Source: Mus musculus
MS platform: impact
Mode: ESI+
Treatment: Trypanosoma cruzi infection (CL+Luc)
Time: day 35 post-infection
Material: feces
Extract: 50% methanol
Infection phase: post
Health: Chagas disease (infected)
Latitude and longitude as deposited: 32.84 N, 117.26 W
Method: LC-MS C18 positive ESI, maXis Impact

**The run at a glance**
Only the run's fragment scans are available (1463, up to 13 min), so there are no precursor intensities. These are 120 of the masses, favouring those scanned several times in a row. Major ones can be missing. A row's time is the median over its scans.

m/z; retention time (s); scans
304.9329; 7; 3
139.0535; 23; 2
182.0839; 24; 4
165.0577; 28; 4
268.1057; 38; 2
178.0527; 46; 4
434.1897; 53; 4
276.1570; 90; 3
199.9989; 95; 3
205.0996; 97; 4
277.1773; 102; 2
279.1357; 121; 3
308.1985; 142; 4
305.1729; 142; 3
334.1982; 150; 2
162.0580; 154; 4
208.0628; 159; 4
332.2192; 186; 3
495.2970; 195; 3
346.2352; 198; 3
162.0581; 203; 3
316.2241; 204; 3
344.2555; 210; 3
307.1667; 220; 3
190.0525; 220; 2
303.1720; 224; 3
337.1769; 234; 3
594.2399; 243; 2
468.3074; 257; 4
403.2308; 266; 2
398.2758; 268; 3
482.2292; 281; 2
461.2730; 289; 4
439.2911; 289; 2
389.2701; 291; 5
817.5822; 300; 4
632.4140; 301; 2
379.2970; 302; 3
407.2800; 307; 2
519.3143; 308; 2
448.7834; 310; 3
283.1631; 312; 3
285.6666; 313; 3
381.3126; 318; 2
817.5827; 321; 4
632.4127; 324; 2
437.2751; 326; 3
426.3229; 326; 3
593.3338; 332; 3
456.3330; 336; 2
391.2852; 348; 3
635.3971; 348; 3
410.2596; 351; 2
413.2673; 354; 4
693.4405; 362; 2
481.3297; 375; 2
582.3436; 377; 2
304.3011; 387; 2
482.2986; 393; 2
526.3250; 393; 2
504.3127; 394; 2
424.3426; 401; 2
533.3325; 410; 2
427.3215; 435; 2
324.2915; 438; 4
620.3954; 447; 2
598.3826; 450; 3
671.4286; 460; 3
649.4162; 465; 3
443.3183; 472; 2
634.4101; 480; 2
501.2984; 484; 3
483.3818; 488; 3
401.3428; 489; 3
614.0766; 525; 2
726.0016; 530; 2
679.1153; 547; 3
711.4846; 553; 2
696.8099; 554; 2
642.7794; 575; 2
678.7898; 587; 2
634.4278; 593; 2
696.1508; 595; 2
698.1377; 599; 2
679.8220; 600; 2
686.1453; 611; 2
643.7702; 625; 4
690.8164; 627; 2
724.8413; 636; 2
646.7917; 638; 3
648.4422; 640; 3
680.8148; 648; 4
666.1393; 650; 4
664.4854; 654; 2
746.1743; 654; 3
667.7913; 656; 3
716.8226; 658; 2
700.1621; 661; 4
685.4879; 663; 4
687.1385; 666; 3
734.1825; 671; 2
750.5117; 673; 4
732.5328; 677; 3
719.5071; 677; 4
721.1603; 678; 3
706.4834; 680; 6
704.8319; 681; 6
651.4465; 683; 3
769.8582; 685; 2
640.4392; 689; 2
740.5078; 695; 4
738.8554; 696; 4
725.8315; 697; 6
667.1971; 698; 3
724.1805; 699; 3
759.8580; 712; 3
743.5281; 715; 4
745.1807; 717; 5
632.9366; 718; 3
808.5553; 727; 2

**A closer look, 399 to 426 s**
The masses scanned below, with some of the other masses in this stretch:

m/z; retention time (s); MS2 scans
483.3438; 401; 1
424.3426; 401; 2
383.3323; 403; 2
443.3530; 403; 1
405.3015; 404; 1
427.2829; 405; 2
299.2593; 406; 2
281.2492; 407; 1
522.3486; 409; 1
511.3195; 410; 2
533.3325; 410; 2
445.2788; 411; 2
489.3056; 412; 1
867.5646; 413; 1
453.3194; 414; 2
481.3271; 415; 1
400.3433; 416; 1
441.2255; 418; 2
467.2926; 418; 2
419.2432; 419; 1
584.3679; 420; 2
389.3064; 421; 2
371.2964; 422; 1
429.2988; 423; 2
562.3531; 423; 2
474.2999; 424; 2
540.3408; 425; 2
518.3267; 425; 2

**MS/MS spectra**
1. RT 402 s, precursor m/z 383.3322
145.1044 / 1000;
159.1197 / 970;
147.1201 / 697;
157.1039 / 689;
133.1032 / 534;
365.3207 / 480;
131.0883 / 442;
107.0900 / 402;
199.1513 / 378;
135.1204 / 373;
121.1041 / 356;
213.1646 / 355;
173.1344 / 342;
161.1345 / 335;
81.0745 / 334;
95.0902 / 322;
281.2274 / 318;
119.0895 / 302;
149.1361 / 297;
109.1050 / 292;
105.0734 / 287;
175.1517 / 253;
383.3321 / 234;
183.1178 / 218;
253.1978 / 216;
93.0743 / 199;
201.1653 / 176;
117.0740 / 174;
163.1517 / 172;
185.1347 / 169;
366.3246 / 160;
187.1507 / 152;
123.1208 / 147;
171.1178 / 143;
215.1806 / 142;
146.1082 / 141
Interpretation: Ion formula C27H43O+; adduct and structure open. Some main peaks are unassigned, so the spectrum may be mixed.

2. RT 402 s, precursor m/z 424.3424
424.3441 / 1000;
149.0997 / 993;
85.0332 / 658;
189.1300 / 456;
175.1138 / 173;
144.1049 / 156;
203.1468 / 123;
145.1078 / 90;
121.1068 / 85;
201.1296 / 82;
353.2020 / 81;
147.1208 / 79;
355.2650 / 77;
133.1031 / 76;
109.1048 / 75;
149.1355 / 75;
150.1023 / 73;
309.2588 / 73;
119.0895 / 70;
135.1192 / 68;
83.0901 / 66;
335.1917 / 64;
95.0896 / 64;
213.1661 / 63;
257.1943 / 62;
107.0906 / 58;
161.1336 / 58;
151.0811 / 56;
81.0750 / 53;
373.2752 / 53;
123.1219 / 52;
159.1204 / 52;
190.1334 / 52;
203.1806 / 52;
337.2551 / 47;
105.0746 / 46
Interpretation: Ion formula probably C25H46NO4+. This scan alone may not settle the call. Some main peaks are unassigned, so the spectrum may be mixed.

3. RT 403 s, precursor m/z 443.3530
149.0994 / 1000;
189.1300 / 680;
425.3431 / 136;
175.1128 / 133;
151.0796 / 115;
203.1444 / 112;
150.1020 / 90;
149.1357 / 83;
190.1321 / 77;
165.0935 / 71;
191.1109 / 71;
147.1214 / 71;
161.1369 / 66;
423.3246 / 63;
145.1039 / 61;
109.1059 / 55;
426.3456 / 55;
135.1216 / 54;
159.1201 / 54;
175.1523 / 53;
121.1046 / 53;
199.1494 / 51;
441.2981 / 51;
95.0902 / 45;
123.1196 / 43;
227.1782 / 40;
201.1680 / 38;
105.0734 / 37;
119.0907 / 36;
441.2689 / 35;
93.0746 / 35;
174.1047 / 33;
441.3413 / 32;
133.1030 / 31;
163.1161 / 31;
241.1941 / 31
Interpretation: Ion formula C29H47O3+; adduct and structure open. This scan alone may not settle the call. Some main peaks are unassigned, so the spectrum may be mixed.

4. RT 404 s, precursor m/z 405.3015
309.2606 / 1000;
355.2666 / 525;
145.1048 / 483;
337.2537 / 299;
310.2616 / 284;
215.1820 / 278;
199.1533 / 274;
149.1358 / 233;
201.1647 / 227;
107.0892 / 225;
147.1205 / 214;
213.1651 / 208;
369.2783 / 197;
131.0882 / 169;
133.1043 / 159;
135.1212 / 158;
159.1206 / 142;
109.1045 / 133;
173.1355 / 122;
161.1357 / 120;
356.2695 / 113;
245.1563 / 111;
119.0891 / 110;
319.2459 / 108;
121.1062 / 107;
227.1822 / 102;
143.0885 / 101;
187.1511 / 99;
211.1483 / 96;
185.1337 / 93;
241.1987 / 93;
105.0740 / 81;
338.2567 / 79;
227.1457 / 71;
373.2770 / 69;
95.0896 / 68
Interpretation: Level 2: methyl (3alpha)-3-hydroxy-12-oxocholan-24-oate | C25H40O4 | [M+H]+ | COC(=O)CCC(C)C1CCC2C3CCC4CC(O)CCC4(C)C3CC(=O)C12C.
Peak assignments:
- 185.1337 C14H17+
- 187.1511 C14H19+
- 201.1647 C15H21+
- 213.1651 C16H21+
- 215.1820 C16H23+
- 227.1822 C17H23+
- 241.1987 C18H25+
- 245.1563 C16H21O2+
- 309.2606 C23H33+
- 319.2459 C24H31+
- 337.2537 C24H33O+
- 355.2666 C24H35O2+
- 373.2770 C24H37O3+ (loss of CH4O)

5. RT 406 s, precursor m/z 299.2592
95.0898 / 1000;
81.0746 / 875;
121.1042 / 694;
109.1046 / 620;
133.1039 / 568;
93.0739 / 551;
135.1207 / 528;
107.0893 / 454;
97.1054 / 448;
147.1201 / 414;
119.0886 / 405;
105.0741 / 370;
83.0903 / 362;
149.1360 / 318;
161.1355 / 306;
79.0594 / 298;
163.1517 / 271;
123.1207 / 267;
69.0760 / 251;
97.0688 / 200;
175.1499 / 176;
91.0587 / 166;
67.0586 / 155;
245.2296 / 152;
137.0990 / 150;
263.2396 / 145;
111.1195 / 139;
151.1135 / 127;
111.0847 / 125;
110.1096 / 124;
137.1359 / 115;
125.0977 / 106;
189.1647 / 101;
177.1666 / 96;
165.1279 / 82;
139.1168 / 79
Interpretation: Ion formula C18H35O3+; adduct and structure open. This scan alone may not settle the call. Some main peaks are unassigned, so the spectrum may be mixed.

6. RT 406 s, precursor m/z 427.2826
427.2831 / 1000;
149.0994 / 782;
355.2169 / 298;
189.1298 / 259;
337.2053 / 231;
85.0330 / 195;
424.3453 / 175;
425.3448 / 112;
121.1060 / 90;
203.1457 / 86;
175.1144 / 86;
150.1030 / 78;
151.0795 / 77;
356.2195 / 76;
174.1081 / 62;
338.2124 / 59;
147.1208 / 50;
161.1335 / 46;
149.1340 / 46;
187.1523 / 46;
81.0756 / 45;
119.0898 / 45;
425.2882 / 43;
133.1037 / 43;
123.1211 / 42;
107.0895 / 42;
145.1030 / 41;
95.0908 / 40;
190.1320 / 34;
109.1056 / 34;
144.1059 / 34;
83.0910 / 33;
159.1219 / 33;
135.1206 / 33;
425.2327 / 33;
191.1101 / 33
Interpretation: Appears at about the same time as scan 4, and the two masses fit one molecule, C25H40O4, as [M+H]+ there and [M+Na]+ here. The ion is then C25H40NaO4+.

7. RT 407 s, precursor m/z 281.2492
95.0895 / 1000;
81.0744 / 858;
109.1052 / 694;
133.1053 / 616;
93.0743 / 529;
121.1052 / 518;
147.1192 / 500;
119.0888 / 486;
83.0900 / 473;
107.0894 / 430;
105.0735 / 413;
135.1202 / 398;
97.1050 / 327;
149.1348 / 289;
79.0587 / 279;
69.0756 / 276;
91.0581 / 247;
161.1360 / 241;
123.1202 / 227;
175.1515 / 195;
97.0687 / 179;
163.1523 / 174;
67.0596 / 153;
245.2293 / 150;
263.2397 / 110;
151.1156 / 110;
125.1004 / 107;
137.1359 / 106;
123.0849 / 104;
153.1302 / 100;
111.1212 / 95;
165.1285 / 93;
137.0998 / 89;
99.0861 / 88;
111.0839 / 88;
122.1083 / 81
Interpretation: Ion formula C18H33O2+; adduct and structure open. Some main peaks are unassigned, so the spectrum may be mixed.

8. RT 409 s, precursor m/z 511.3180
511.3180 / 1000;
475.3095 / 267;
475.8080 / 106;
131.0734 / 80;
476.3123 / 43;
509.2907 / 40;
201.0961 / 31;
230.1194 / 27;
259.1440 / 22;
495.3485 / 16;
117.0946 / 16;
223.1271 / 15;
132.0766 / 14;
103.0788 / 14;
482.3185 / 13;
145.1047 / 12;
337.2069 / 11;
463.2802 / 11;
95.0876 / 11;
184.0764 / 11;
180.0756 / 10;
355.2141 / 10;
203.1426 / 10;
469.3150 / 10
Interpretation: Ion formula probably C26H49NaO6P+. This ion alone may not settle the call.

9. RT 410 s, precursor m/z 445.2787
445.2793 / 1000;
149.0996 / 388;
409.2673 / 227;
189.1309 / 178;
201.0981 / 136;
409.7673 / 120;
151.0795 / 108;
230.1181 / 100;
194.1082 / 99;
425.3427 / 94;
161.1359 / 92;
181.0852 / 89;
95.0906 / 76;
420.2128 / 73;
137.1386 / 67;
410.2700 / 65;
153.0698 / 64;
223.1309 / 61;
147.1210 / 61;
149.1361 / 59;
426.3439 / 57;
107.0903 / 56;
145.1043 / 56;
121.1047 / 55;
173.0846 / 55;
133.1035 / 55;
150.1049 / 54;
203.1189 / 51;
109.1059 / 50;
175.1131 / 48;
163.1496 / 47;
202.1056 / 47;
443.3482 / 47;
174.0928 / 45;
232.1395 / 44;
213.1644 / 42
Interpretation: No annotation.

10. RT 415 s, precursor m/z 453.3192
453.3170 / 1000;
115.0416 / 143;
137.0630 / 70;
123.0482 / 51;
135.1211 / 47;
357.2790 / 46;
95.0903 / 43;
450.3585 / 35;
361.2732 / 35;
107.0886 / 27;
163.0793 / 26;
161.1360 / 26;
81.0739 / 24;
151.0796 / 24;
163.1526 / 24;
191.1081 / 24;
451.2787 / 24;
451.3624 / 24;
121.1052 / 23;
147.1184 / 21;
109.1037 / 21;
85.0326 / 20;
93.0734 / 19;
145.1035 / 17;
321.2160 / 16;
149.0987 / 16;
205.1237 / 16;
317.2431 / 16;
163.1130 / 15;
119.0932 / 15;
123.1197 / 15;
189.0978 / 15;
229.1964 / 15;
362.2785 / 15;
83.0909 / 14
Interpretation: No annotation.

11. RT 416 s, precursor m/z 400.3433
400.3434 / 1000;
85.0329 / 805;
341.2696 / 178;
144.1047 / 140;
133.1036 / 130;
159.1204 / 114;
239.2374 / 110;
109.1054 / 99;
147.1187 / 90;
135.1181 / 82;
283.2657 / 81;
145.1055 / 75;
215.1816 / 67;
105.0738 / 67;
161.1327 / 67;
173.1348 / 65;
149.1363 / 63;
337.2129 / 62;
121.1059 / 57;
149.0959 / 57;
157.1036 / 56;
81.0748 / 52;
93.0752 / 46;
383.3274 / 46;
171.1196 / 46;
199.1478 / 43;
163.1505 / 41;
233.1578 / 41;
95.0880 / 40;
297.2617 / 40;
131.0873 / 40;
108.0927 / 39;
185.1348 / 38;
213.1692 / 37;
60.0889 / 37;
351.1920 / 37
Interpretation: Ion formula C23H46NO4+; adduct and structure open.

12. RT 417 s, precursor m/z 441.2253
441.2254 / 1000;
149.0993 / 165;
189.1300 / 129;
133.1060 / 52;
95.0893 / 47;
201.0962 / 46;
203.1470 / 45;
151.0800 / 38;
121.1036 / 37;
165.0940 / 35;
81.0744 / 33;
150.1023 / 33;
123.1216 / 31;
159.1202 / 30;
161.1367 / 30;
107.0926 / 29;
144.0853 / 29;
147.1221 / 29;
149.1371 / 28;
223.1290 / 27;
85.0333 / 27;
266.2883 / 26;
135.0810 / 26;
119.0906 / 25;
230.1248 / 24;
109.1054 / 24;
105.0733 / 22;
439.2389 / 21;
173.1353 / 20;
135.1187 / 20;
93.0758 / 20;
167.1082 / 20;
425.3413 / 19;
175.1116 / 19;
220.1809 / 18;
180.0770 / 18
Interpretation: Ion formula C24H34NaO6+; adduct and structure open. This scan alone may not settle the call.

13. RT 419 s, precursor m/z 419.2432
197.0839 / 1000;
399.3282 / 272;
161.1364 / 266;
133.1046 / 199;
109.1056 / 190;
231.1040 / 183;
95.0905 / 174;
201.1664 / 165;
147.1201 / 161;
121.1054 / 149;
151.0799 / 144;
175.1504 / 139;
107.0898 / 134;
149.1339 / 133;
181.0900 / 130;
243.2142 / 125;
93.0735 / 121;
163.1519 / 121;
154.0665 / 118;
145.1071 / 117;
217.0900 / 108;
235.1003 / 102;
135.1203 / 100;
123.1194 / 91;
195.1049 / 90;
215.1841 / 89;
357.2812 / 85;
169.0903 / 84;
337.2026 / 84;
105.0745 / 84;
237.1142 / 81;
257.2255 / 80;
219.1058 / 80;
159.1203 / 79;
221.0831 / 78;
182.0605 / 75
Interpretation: Ion formula probably C24H35O6+. This scan alone may not settle the call. Some main peaks are unassigned, so the spectrum may be mixed.

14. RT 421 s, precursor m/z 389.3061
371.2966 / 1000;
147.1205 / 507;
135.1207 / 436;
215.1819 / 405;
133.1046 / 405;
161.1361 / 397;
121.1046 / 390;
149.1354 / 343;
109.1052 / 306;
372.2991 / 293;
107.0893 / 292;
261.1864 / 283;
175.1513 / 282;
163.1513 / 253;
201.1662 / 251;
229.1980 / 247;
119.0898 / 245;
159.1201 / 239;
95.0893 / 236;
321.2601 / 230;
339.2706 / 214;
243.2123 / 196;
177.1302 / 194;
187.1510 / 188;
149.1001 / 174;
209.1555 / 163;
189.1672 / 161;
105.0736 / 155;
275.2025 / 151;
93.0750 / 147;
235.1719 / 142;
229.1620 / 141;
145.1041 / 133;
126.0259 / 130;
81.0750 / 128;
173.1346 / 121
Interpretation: Ion formula C25H41O3+; adduct and structure open. This scan alone may not settle the call. Some main peaks are unassigned, so the spectrum may be mixed.

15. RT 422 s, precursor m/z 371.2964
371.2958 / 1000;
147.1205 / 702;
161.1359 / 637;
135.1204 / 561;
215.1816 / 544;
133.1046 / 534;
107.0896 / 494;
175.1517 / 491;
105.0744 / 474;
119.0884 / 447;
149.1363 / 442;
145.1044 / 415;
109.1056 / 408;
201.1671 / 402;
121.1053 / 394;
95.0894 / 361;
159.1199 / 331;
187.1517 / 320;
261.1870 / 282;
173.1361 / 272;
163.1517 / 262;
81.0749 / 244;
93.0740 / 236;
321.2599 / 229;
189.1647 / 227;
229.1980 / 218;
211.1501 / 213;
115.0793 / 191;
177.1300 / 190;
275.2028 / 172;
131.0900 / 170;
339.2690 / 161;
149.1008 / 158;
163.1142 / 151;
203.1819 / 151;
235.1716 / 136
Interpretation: Ion formula probably C25H39O2+. This scan alone may not settle the call. Some main peaks are unassigned, so the spectrum may be mixed.

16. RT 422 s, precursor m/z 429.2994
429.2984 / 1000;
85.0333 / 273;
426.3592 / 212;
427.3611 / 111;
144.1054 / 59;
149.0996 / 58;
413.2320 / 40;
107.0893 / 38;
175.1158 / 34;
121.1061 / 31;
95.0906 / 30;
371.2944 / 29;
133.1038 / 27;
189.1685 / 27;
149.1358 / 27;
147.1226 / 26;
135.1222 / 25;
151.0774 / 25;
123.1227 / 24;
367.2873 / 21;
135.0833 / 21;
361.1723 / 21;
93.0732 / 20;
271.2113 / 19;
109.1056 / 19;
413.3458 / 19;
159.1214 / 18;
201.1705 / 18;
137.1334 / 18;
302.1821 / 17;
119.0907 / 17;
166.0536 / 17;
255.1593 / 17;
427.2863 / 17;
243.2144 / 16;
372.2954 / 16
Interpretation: C25H42NaO4+; most likely C25H42O4 as [M+Na]+. No structure assigned.

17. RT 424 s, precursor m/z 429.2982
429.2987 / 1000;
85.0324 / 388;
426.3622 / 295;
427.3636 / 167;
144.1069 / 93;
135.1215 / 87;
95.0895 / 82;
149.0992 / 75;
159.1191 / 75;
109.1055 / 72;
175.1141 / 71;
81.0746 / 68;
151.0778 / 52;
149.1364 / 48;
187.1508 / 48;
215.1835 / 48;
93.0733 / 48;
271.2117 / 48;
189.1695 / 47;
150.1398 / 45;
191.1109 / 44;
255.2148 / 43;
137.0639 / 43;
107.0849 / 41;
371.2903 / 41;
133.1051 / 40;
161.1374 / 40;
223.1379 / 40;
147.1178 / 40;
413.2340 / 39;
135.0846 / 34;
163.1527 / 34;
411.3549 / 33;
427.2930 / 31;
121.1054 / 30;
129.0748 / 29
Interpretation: C25H42NaO4+; most likely C25H42O4 as [M+Na]+. No structure assigned.

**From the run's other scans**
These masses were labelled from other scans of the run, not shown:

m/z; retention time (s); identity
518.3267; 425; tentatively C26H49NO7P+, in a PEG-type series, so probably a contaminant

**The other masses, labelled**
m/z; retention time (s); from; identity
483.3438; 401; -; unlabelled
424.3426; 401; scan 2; tentatively C25H46NO4+ (the spectrum may be mixed)
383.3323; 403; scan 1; probably C27H43O+ (the spectrum may be mixed)
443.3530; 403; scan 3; probably C29H47O3+ (the spectrum may be mixed)
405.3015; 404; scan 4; putatively methyl (3alpha)-3-hydroxy-12-oxocholan-24-oate, C25H40O4 [M+H]+
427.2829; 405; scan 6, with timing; probably [M+Na]+ of the molecule that gives 405.3015 (C25H40O4)
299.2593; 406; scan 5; probably C18H35O3+ (the spectrum may be mixed)
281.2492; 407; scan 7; probably C18H33O2+ (the spectrum may be mixed)
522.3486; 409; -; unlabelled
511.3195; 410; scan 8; tentatively C26H49NaO6P+, in a PEG-type series, so probably a contaminant
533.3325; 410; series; probably an ethoxylated polymer, one of a series 44.026 Da apart in neutral mass
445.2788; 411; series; probably an ethoxylated polymer, one of a series 44.026 Da apart in neutral mass
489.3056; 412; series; probably an ethoxylated polymer, one of a series 44.026 Da apart in neutral mass
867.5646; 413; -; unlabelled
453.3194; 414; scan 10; unlabelled
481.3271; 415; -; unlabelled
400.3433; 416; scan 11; probably C23H46NO4+
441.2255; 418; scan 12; probably C24H34NaO6+
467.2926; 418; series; probably an ethoxylated polymer, one of a series 44.026 Da apart in neutral mass
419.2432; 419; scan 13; tentatively C24H35O6+ (the spectrum may be mixed)
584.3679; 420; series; probably an ethoxylated polymer, one of a series 44.026 Da apart in neutral mass
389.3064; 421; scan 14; probably C25H41O3+ (the spectrum may be mixed)
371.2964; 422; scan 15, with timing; probably [M+H-2H2O]+ of the molecule that gives 429.2988 (C25H42O4)
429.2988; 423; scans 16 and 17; probably C25H42O4 [M+Na]+
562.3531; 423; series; probably an ethoxylated polymer, one of a series 44.026 Da apart in neutral mass
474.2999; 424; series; probably an ethoxylated polymer, one of a series 44.026 Da apart in neutral mass
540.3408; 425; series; probably an ethoxylated polymer, one of a series 44.026 Da apart in neutral mass

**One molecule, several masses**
- At 404 s, 2 masses probably come from one molecule, putatively methyl (3alpha)-3-hydroxy-12-oxocholan-24-oate (C25H40O4): 405.3015 [M+H]+ and 427.2829 [M+Na]+.
- At 423 s, 2 masses probably come from one molecule, C25H42O4: 429.2988 [M+Na]+ and 371.2964 [M+H-2H2O]+.